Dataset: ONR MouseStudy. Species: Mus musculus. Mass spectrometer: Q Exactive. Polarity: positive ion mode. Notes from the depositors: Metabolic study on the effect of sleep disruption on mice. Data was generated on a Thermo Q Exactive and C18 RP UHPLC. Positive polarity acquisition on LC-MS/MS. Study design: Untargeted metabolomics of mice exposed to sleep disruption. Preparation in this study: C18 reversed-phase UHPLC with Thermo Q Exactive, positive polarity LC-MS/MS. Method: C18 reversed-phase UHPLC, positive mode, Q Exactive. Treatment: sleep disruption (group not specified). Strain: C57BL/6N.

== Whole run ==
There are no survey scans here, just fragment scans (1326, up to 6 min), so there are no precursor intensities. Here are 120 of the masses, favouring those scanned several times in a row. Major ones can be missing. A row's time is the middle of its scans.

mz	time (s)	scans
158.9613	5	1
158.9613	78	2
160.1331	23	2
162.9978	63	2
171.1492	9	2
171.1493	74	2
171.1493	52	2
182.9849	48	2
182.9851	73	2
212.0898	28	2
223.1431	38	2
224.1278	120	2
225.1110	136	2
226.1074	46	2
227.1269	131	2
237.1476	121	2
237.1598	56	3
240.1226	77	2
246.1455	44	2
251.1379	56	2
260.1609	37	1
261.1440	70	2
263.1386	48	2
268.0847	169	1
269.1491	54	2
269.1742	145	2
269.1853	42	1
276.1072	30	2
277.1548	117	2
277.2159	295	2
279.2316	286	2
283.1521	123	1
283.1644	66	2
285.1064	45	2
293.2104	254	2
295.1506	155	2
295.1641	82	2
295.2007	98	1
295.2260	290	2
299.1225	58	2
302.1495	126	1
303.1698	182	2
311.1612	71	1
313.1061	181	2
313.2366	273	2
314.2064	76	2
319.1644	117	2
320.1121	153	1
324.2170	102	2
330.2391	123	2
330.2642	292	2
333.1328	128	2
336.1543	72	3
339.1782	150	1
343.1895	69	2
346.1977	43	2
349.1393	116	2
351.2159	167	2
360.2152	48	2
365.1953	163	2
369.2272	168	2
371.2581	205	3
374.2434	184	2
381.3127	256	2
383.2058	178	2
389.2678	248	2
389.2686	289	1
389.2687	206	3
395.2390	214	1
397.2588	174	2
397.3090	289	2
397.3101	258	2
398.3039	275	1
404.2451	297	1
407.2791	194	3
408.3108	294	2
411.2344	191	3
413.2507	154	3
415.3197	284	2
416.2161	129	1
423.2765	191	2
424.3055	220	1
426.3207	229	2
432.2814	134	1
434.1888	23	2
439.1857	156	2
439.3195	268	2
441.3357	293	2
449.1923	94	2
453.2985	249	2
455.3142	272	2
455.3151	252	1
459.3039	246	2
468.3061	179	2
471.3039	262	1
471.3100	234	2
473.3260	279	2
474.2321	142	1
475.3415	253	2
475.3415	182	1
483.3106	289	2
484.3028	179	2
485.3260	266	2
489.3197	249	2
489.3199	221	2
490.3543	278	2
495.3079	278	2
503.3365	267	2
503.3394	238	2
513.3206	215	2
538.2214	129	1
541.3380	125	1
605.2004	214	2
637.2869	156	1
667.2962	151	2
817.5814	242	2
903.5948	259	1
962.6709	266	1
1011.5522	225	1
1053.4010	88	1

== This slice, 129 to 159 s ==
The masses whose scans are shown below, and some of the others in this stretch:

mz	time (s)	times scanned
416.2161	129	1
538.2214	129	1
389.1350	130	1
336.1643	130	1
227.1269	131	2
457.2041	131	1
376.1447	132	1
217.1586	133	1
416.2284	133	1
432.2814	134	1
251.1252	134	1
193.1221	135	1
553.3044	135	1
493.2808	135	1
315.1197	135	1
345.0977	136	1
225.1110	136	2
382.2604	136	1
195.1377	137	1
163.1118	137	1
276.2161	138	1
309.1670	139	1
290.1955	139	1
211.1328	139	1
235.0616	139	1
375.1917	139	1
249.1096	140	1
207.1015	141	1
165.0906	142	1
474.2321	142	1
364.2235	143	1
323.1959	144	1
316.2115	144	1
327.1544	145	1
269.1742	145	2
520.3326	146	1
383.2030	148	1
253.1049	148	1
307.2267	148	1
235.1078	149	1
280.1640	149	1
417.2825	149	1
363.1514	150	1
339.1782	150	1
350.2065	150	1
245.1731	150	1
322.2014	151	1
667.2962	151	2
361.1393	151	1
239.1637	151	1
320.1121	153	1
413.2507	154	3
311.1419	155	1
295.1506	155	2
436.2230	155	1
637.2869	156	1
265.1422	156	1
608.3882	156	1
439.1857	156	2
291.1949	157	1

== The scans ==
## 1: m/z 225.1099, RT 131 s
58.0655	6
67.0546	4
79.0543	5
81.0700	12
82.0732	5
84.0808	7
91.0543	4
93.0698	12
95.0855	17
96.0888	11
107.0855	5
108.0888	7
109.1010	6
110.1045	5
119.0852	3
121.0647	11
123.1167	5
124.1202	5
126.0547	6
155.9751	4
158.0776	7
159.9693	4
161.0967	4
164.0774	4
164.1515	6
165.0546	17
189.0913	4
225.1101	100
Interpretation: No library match. No formula scored well. Small ions: 123.1167 C9H15+, 119.0852 C9H11+, 109.1010 C8H13+, 95.0855 C7H11+, 84.0808 C5H10N+, 81.0700 C6H9+, 67.0546 C5H7+, 58.0655 C3H8N+. Possible markers: 84.0808 (lysine or pipecolate immonium).

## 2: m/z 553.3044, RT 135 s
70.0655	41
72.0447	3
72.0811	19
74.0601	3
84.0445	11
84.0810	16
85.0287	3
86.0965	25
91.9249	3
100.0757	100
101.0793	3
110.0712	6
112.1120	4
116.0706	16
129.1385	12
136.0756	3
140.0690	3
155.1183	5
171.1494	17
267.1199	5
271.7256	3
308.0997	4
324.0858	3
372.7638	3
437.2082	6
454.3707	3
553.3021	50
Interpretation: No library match. Candidate ion formulas, none certain: C27H45N4O6S+, score 0.10. Small ions: 171.1494 C9H19N2O+, 155.1183 C8H15N2O+, 129.1385 C7H17N2+, 116.0706 C5H10NO2+, 110.0712 C5H8N3+, 100.0757 C5H10NO+, 86.0965 C5H12N+, 84.0810 C5H10N+, 84.0445 C4H6NO+, 72.0811 C4H10N+, 70.0655 C4H8N+. Possible markers: 86.0965 (leucine or isoleucine immonium), 84.0810 (lysine or pipecolate immonium), 70.0655 (proline immonium).

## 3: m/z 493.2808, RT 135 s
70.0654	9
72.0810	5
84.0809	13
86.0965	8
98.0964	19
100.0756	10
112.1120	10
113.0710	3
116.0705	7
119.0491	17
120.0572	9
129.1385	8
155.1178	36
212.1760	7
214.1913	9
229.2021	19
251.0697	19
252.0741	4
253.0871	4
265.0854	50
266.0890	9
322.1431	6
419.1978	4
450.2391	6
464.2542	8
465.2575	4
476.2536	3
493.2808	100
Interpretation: Tentatively O=C1C2c3cc(ccc3OC2c2ccc(O)cc2)C2CC(O)=NCCCN1CCCCNCCCN2 or a related isomer (C28H36N4O4, [M+H]+). Estimated probability 0.51.
Possible structures for C28H36N4O4 [M+H]+ (probability): O=C1C2c3cc(ccc3OC2c2ccc(O)cc2)C2CC(O)=NCCCN1CCCCNCCCN2, p=0.35; O=C1CC2NCCCNCCCCN(CCCN1)C(=O)C=Cc1ccc(O)c(c1)Oc1ccc2cc1, p=0.12; O=C1CC2NCCCNCCCCN(CCCN1)C(=O)C1c3c(cccc32)OC1c1ccc(O)cc1, p=0.11; O=C1CC2NCCCCNCCCN(CCCN1)C(=O)C1c3cc2ccc3OC1c1ccc(O)cc1, p=0.06; not listed, p=0.36
Fragment ions: 493.2808 = C28H37N4O4+ (precursor); 476.2536 = C28H34N3O4+; 464.2542 = C27H34N3O4+; 450.2391 = C26H32N3O4+; 419.1978 = C25H27N2O4+; 322.1431 = C20H20NO3+; 265.0854 = C17H13O3+; 253.0871 = C16H13O3+; 251.0697 = C16H11O3+; 229.2021 = C11H25N4O+; 214.1913 = C11H24N3O+; 212.1760 = C11H22N3O+; 155.1178 = C8H15N2O+; 129.1385 = C7H17N2+; 120.0572 = C8H8O+•; 119.0491 = C8H7O+; 116.0705 = C5H10NO2+; 113.0710 = C5H9N2O+; 112.1120 = C7H14N+; 100.0756 = C5H10NO+; 98.0964 = C6H12N+; 86.0965 = C5H12N+; 84.0809 = C5H10N+; 72.0810 = C4H10N+; 70.0654 = C4H8N+

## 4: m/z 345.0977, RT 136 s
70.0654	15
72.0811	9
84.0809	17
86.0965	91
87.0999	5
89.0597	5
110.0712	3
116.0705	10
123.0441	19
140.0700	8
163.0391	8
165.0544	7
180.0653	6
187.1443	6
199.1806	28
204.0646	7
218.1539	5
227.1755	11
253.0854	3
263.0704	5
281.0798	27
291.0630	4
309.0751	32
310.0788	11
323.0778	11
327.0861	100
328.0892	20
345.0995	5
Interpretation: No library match. No formula scored well. Losses from the precursor: H2O to 327.0861. Small ions: 123.0441 C7H7O2+, 116.0705 C5H10NO2+, 89.0597 C4H9O2+, 86.0965 C5H12N+, 84.0809 C5H10N+, 72.0811 C4H10N+, 70.0654 C4H8N+. Possible markers: 86.0965 (leucine or isoleucine immonium), 84.0809 (lysine or pipecolate immonium), 70.0654 (proline immonium).

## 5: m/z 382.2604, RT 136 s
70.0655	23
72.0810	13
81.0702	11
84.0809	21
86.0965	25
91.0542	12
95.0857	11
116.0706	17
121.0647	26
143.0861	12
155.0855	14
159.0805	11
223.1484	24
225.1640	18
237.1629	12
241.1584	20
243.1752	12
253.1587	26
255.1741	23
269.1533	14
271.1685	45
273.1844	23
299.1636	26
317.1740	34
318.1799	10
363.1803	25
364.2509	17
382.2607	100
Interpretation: Ion formula probably C21H36NO5+. This scan alone may not settle the call. Estimated probability 0.52.
Fragment ions: 382.2607 = C21H36NO5+ (precursor); 273.1844 = C18H25O2+; 271.1685 = C18H23O2+; 269.1533 = C18H21O2+; 255.1741 = C18H23O+; 253.1587 = C18H21O+; 237.1629 = C18H21+; 159.0805 = C11H11O+; 155.0855 = C12H11+; 143.0861 = C11H11+; 121.0647 = C8H9O+; 116.0706 = C5H10NO2+; 95.0857 = C7H11+; 91.0542 = C7H7+; 86.0965 = C5H12N+; 84.0809 = C5H10N+; 81.0702 = C6H9+; 72.0810 = C4H10N+; 70.0655 = C4H8N+

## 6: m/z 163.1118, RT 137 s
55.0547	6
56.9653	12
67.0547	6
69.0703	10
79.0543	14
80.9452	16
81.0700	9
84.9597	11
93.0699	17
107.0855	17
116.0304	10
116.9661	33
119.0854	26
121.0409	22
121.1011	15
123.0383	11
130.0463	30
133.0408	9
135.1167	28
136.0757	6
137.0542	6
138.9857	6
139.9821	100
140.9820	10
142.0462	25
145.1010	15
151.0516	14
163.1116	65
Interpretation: Ion formula probably C11H15O+. Much of the strong signal is not assigned to this ion.

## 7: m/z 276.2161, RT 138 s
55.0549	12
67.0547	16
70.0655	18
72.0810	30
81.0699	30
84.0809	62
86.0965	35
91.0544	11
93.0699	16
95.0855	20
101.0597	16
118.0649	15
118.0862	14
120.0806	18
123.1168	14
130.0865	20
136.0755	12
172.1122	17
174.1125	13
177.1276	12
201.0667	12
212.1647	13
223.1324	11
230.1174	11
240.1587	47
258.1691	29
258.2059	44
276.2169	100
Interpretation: C14H30NO4+; most likely C14H29NO4 as [M+H]+. No structure assigned. Estimated probability 0.76.
Fragment ions: 276.2169 = C14H30NO4+ (precursor); 258.2059 = C14H28NO3+; 212.1647 = C12H22NO2+; 177.1276 = C12H17O+; 174.1125 = C8H16NO3+; 136.0755 = C8H10NO+; 130.0865 = C6H12NO2+; 123.1168 = C9H15+; 120.0806 = C8H10N+; 118.0862 = C5H12NO2+; 118.0649 = C8H8N+; 101.0597 = C5H9O2+; 95.0855 = C7H11+; 93.0699 = C7H9+; 91.0544 = C7H7+; 86.0965 = C5H12N+; 84.0809 = C5H10N+; 81.0699 = C6H9+; 72.0810 = C4H10N+; 70.0655 = C4H8N+; 67.0547 = C5H7+; 55.0549 = C4H7+

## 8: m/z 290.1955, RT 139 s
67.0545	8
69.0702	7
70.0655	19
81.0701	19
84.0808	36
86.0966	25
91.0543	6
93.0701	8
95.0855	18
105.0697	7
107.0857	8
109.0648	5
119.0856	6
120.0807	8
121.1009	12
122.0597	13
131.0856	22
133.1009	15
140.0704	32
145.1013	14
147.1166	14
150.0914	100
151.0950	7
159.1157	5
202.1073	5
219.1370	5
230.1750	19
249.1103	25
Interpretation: C14H28NO5+; most likely C14H27NO5 as [M+H]+. No structure assigned. This scan alone may not settle the call. Estimated probability 0.80.
Fragment ions: 230.1750 = C12H24NO3+; 219.1370 = C14H19O2+; 202.1073 = C9H16NO4+; 150.0914 = C9H12NO+; 147.1166 = C11H15+; 145.1013 = C11H13+; 140.0704 = C7H10NO2+; 133.1009 = C10H13+; 131.0856 = C10H11+; 122.0597 = C7H8NO+; 120.0807 = C8H10N+; 119.0856 = C9H11+; 109.0648 = C7H9O+; 107.0857 = C8H11+; 105.0697 = C8H9+; 95.0855 = C7H11+; 93.0701 = C7H9+; 91.0543 = C7H7+; 86.0966 = C5H12N+; 84.0808 = C5H10N+; 81.0701 = C6H9+; 70.0655 = C4H8N+; 69.0702 = C5H9+; 67.0545 = C5H7+

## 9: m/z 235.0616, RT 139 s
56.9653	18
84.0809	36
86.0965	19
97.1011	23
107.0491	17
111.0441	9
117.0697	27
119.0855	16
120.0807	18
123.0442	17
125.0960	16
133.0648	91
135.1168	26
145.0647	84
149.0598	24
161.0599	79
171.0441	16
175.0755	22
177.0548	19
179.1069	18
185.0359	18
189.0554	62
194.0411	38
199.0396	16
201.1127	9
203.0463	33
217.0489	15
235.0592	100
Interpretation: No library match. No formula scored well. Losses from the precursor: 2 H2O to 199.0396, CH2O2 to 189.0554. Small ions: 123.0442 C7H7O2+, 120.0807 C8H10N+, 119.0855 C9H11+, 117.0697 C9H9+, 111.0441 C6H7O2+, 107.0491 C7H7O+, 97.1011 C7H13+. Possible markers: 120.0807 (phenylalanine immonium).

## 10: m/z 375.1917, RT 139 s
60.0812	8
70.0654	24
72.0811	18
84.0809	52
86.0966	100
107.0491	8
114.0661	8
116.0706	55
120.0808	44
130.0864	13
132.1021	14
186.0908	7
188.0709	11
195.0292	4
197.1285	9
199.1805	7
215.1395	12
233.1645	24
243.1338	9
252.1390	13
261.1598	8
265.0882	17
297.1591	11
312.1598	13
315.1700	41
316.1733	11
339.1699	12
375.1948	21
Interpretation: Ion formula probably C20H27N2O5+. Another ion of the same compound would help confirm this. Estimated probability 0.65.
Fragment ions: 375.1948 = C20H27N2O5+ (precursor); 339.1699 = C20H23N2O3+; 315.1700 = C18H23N2O3+; 312.1598 = C19H22NO3+; 297.1591 = C18H21N2O2+; 261.1598 = C15H21N2O2+; 252.1390 = C17H18NO+; 243.1338 = C11H19N2O4+; 233.1645 = C14H21N2O+; 215.1395 = C10H19N2O3+; 197.1285 = C10H17N2O2+; 195.0292 = C9H7O5+; 188.0709 = C11H10NO2+; 186.0908 = C12H12NO+; 132.1021 = C6H14NO2+; 130.0864 = C6H12NO2+; 120.0808 = C8H10N+; 116.0706 = C5H10NO2+; 107.0491 = C7H7O+; 86.0966 = C5H12N+; 84.0809 = C5H10N+; 72.0811 = C4H10N+; 70.0654 = C4H8N+; 60.0812 = C3H10N+

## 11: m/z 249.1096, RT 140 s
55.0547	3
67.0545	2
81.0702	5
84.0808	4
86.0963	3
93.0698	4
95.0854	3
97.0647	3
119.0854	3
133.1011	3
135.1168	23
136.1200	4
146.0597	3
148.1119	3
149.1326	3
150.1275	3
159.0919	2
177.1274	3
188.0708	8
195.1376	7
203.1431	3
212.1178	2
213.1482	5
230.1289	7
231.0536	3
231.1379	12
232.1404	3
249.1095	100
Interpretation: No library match. No formula scored well. Small ions: 159.0919 C10H11N2+, 149.1326 C11H17+, 135.1168 C10H15+, 133.1011 C10H13+, 119.0854 C9H11+, 95.0854 C7H11+, 93.0698 C7H9+, 86.0963 C5H12N+, 84.0808 C5H10N+, 81.0702 C6H9+, 67.0545 C5H7+, 55.0547 C4H7+. Possible markers: 84.0808 (lysine or pipecolate immonium).

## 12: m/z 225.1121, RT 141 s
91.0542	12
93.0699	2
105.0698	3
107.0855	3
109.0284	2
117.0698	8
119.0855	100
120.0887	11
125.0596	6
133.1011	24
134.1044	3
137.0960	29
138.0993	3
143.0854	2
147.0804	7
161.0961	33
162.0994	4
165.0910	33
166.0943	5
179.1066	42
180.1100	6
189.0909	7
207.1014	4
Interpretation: Composition C12H17O4+; not identified further. Estimated probability 1.00.
Fragment ions: 189.0909 = C12H13O2+; 179.1066 = C11H15O2+; 165.0910 = C10H13O2+; 161.0961 = C11H13O+; 147.0804 = C10H11O+; 137.0960 = C9H13O+; 133.1011 = C10H13+; 125.0596 = C7H9O2+; 119.0855 = C9H11+; 117.0698 = C9H9+; 91.0542 = C7H7+

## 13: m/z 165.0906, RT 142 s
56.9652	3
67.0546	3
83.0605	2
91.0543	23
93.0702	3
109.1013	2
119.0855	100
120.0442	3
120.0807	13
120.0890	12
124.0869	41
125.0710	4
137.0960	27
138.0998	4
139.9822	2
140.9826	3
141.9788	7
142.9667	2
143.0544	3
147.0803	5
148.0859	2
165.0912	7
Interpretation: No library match. No formula scored well. Losses from the precursor: CO to 137.0960, CH2O2 to 119.0855. Small ions: 137.0960 C9H13O+, 124.0869 C6H10N3+, 120.0807 C8H10N+, 119.0855 C9H11+, 91.0543 C7H7+. Possible markers: 91.0543 (benzyl or tropylium).

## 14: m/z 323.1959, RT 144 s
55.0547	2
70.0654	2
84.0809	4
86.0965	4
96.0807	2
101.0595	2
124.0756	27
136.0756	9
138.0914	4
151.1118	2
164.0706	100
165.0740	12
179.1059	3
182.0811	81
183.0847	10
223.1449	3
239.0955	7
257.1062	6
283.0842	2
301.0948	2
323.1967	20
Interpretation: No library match. Candidate ion formulas, none certain: C17H27N2O4+, score 0.27. Small ions: 124.0756 C7H10NO+.

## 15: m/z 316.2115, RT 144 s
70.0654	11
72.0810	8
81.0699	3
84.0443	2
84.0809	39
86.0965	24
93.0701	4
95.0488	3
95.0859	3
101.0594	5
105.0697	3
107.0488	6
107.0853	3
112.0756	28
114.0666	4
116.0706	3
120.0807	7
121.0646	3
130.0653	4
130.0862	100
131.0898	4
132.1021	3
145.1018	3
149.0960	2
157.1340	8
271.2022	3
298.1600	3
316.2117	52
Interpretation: Ion formula probably C16H30NO5+. Estimated probability 0.82.
Fragment ions: 316.2117 = C16H30NO5+ (precursor); 130.0862 = C6H12NO2+; 120.0807 = C8H10N+; 112.0756 = C6H10NO+; 107.0488 = C7H7O+; 101.0594 = C5H9O2+; 86.0965 = C5H12N+; 84.0809 = C5H10N+; 72.0810 = C4H10N+; 70.0654 = C4H8N+

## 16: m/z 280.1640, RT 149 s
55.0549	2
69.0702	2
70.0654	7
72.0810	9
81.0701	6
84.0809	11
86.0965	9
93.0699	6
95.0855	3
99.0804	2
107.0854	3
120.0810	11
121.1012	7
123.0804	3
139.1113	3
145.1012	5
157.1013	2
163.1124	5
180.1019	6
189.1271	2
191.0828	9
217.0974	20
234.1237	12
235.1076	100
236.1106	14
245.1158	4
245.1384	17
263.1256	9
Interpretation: Ion formula probably C14H22N3O3+. Estimated probability 0.66.
Fragment ions: 235.1076 = C12H15N2O3+; 234.1237 = C12H16N3O2+; 217.0974 = C12H13N2O2+; 180.1019 = C10H14NO2+; 163.1124 = C11H15O+; 145.1012 = C11H13+; 120.0810 = C8H10N+; 93.0699 = C7H9+; 86.0965 = C5H12N+; 84.0809 = C5H10N+; 81.0701 = C6H9+; 72.0810 = C4H10N+; 70.0654 = C4H8N+

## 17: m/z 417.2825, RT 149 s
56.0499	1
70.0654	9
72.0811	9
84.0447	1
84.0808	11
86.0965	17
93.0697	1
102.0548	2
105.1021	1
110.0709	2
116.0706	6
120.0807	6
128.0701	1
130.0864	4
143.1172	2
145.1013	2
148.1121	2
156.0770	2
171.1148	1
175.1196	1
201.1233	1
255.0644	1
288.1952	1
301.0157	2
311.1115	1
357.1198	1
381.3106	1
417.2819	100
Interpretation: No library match. No formula scored well. Small ions: 148.1121 C10H14N+, 145.1013 C11H13+, 130.0864 C6H12NO2+, 120.0807 C8H10N+, 116.0706 C5H10NO2+, 110.0709 C5H8N3+, 105.1021 C4H13N2O+, 102.0548 C4H8NO2+, 93.0697 C7H9+, 86.0965 C5H12N+, 84.0808 C5H10N+, 84.0447 C4H6NO+, 72.0811 C4H10N+, 70.0654 C4H8N+, 56.0499 C3H6N+. Possible markers: 120.0807 (phenylalanine immonium), 86.0965 (leucine or isoleucine immonium), 84.0808 (lysine or pipecolate immonium).

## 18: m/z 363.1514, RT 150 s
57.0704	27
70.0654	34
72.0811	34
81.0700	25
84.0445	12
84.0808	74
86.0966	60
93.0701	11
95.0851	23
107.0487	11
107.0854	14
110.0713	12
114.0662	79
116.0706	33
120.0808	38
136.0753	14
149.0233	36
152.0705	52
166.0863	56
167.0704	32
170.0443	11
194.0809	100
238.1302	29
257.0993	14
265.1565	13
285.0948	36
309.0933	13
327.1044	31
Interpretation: Ion formula probably C16H24N2NaO6+. Another ion of the same compound would help confirm this. Estimated probability 0.52.
Fragment ions: 257.0993 = C10H18NaO6+; 238.1302 = C12H18N2O3+•; 194.0809 = C10H12NO3+; 170.0443 = C7H8NO4+; 167.0704 = C9H11O3+; 166.0863 = C9H12NO2+; 152.0705 = C8H10NO2+; 149.0233 = C8H5O3+; 136.0753 = C8H10NO+; 120.0808 = C8H10N+; 116.0706 = C5H10NO2+; 107.0854 = C8H11+; 107.0487 = C7H7O+; 95.0851 = C7H11+; 93.0701 = C7H9+; 86.0966 = C5H12N+; 84.0808 = C5H10N+; 84.0445 = C4H6NO+; 81.0700 = C6H9+; 72.0811 = C4H10N+; 70.0654 = C4H8N+; 57.0704 = C4H9+

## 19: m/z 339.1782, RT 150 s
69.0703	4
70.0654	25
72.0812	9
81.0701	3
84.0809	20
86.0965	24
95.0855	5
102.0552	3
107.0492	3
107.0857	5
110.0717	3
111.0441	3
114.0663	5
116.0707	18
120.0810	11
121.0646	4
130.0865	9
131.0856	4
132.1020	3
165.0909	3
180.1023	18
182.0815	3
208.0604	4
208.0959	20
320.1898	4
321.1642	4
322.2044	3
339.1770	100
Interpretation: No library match. No formula scored well. Small ions: 132.1020 C6H14NO2+, 131.0856 C10H11+, 130.0865 C6H12NO2+, 120.0810 C8H10N+, 116.0707 C5H10NO2+, 111.0441 C6H7O2+, 107.0857 C8H11+, 107.0492 C7H7O+, 102.0552 C4H8NO2+, 95.0855 C7H11+, 86.0965 C5H12N+, 84.0809 C5H10N+, 81.0701 C6H9+, 72.0812 C4H10N+, 70.0654 C4H8N+, 69.0703 C5H9+. Possible markers: 120.0810 (phenylalanine immonium), 86.0965 (leucine or isoleucine immonium), 84.0809 (lysine or pipecolate immonium).

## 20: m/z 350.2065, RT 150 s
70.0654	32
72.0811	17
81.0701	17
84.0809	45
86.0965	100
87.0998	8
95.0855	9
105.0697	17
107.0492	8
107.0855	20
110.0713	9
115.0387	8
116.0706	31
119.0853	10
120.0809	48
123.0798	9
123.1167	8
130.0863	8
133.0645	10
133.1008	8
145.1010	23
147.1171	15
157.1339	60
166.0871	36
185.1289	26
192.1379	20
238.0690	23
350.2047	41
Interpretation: C18H28N3O4+; most likely C18H27N3O4 as [M+H]+. No structure assigned. This scan alone may not settle the call. Estimated probability 0.79.
Possible structures for C18H27N3O4 [M+H]+ (probability): Ala-Ile-Phe, CCC(C)C(NC(=O)C(C)N)C(=O)NC(Cc1ccccc1)C(=O)O, p=0.06; Leu-Ala-Phe, CC(C)CC(N)C(=O)NC(C)C(=O)NC(Cc1ccccc1)C(=O)O, p=0.04; not listed, p=0.90
Fragment ions: 350.2047 = C18H28N3O4+ (precursor); 192.1379 = C12H18NO+; 185.1289 = C9H17N2O2+; 166.0871 = C9H12NO2+; 157.1339 = C8H17N2O+; 147.1171 = C11H15+; 145.1010 = C11H13+; 133.1008 = C10H13+; 133.0645 = C9H9O+; 130.0863 = C6H12NO2+; 123.1167 = C9H15+; 123.0798 = C8H11O+; 120.0809 = C8H10N+; 119.0853 = C9H11+; 116.0706 = C5H10NO2+; 115.0387 = C5H7O3+; 110.0713 = C5H8N3+; 107.0855 = C8H11+; 107.0492 = C7H7O+; 105.0697 = C8H9+; 95.0855 = C7H11+; 86.0965 = C5H12N+; 84.0809 = C5H10N+; 81.0701 = C6H9+; 72.0811 = C4H10N+; 70.0654 = C4H8N+

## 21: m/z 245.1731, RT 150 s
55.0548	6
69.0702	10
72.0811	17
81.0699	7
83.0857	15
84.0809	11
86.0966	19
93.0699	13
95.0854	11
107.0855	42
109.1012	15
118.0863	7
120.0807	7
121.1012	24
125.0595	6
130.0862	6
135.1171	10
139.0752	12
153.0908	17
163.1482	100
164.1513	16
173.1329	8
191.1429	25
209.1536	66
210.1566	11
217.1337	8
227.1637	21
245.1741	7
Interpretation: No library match. No formula scored well. Losses from the precursor: H2O to 227.1637. Small ions: 120.0807 C8H10N+, 109.1012 C8H13+, 95.0854 C7H11+, 86.0966 C5H12N+, 84.0809 C5H10N+, 83.0857 C6H11+, 81.0699 C6H9+, 72.0811 C4H10N+, 69.0702 C5H9+. Possible markers: 86.0966 (leucine or isoleucine immonium).

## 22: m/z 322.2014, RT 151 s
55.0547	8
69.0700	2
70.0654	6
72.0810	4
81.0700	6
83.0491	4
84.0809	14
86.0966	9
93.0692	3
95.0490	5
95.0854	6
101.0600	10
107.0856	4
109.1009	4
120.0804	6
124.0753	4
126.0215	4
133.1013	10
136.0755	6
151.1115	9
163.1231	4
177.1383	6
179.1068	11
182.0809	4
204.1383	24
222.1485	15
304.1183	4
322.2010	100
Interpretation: Ion formula probably C18H28NO4+. Estimated probability 0.69.
Fragment ions: 322.2010 = C18H28NO4+ (precursor); 222.1485 = C13H20NO2+; 204.1383 = C13H18NO+; 182.0809 = C9H12NO3+; 179.1068 = C11H15O2+; 151.1115 = C10H15O+; 136.0755 = C8H10NO+; 133.1013 = C10H13+; 124.0753 = C7H10NO+; 120.0804 = C8H10N+; 109.1009 = C8H13+; 107.0856 = C8H11+; 101.0600 = C5H9O2+; 95.0854 = C7H11+; 95.0490 = C6H7O+; 93.0692 = C7H9+; 86.0966 = C5H12N+; 84.0809 = C5H10N+; 83.0491 = C5H7O+; 81.0700 = C6H9+; 72.0810 = C4H10N+; 70.0654 = C4H8N+; 69.0700 = C5H9+; 55.0547 = C4H7+

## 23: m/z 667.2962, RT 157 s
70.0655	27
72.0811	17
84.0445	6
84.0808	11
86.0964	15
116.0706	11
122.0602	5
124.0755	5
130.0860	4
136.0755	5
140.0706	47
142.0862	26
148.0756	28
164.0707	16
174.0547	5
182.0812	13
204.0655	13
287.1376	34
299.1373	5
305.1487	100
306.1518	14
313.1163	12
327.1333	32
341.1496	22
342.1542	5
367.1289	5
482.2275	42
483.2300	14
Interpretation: C34H43N4O10+; most likely C34H42N4O10 as [M+H]+. No structure assigned. Estimated probability 0.77.
Fragment ions: 482.2275 = C26H32N3O6+; 367.1289 = C20H19N2O5+; 341.1496 = C19H21N2O4+; 327.1333 = C18H19N2O4+; 313.1163 = C14H19NO7+•; 305.1487 = C16H21N2O4+; 287.1376 = C16H19N2O3+; 204.0655 = C11H10NO3+; 182.0812 = C9H12NO3+; 174.0547 = C10H8NO2+; 164.0707 = C9H10NO2+; 148.0756 = C9H10NO+; 142.0862 = C7H12NO2+; 140.0706 = C7H10NO2+; 136.0755 = C8H10NO+; 130.0860 = C6H12NO2+; 124.0755 = C7H10NO+; 122.0602 = C7H8NO+; 116.0706 = C5H10NO2+; 86.0964 = C5H12N+; 84.0808 = C5H10N+; 84.0445 = C4H6NO+; 72.0811 = C4H10N+; 70.0655 = C4H8N+

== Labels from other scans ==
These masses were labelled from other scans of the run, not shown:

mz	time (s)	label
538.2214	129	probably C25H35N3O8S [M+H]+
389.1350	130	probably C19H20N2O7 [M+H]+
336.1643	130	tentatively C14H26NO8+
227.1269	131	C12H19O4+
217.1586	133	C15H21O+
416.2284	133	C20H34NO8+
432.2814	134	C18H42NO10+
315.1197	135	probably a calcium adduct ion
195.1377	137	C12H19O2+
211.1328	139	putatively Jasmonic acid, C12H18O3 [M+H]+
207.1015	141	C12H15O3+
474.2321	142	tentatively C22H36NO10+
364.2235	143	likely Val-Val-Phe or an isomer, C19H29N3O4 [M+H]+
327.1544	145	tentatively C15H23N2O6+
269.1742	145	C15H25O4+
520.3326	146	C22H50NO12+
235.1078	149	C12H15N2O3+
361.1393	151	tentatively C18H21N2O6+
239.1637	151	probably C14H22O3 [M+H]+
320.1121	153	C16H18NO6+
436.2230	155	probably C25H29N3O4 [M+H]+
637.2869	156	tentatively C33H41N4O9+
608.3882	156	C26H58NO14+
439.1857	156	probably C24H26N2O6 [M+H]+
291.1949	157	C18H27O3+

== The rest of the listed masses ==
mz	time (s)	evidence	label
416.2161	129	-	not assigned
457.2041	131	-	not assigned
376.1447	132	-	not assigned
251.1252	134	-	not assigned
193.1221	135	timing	probably [M+H-H2O]+ of the molecule that gives 211.1328 (putatively Jasmonic acid)
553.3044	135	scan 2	not assigned
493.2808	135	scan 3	tentatively O=C1C2c3cc(ccc3OC2c2ccc(O)cc2)C2CC(O)=NCCCN1CCCCNCCCN2 or an isomer, C28H36N4O4 [M+H]+
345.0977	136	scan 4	not assigned
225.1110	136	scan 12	C12H17O4+
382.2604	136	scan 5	tentatively C21H36NO5+
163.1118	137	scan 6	tentatively C11H15O+ (the spectrum may be mixed)
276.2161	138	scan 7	probably C14H29NO4 [M+H]+
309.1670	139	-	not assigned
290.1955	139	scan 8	probably C14H27NO5 [M+H]+
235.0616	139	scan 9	not assigned
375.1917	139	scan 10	tentatively C20H27N2O5+
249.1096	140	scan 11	not assigned
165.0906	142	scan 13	not assigned
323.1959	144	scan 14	not assigned
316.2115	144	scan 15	tentatively C16H30NO5+
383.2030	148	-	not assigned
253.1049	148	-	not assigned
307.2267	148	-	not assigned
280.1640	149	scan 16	tentatively C14H22N3O3+
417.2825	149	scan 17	not assigned
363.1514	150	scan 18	tentatively C16H24N2NaO6+
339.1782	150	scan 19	not assigned
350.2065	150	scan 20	probably C18H27N3O4 [M+H]+
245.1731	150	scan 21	not assigned
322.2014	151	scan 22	tentatively C18H28NO4+
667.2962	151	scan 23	probably C34H42N4O10 [M+H]+
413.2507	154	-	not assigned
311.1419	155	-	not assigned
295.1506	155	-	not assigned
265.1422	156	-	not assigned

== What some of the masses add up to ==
- At 139 s, 2 masses probably come from one molecule, putatively Jasmonic acid (C12H18O3): 211.1328 [M+H]+ and 193.1221 [M+H-H2O]+.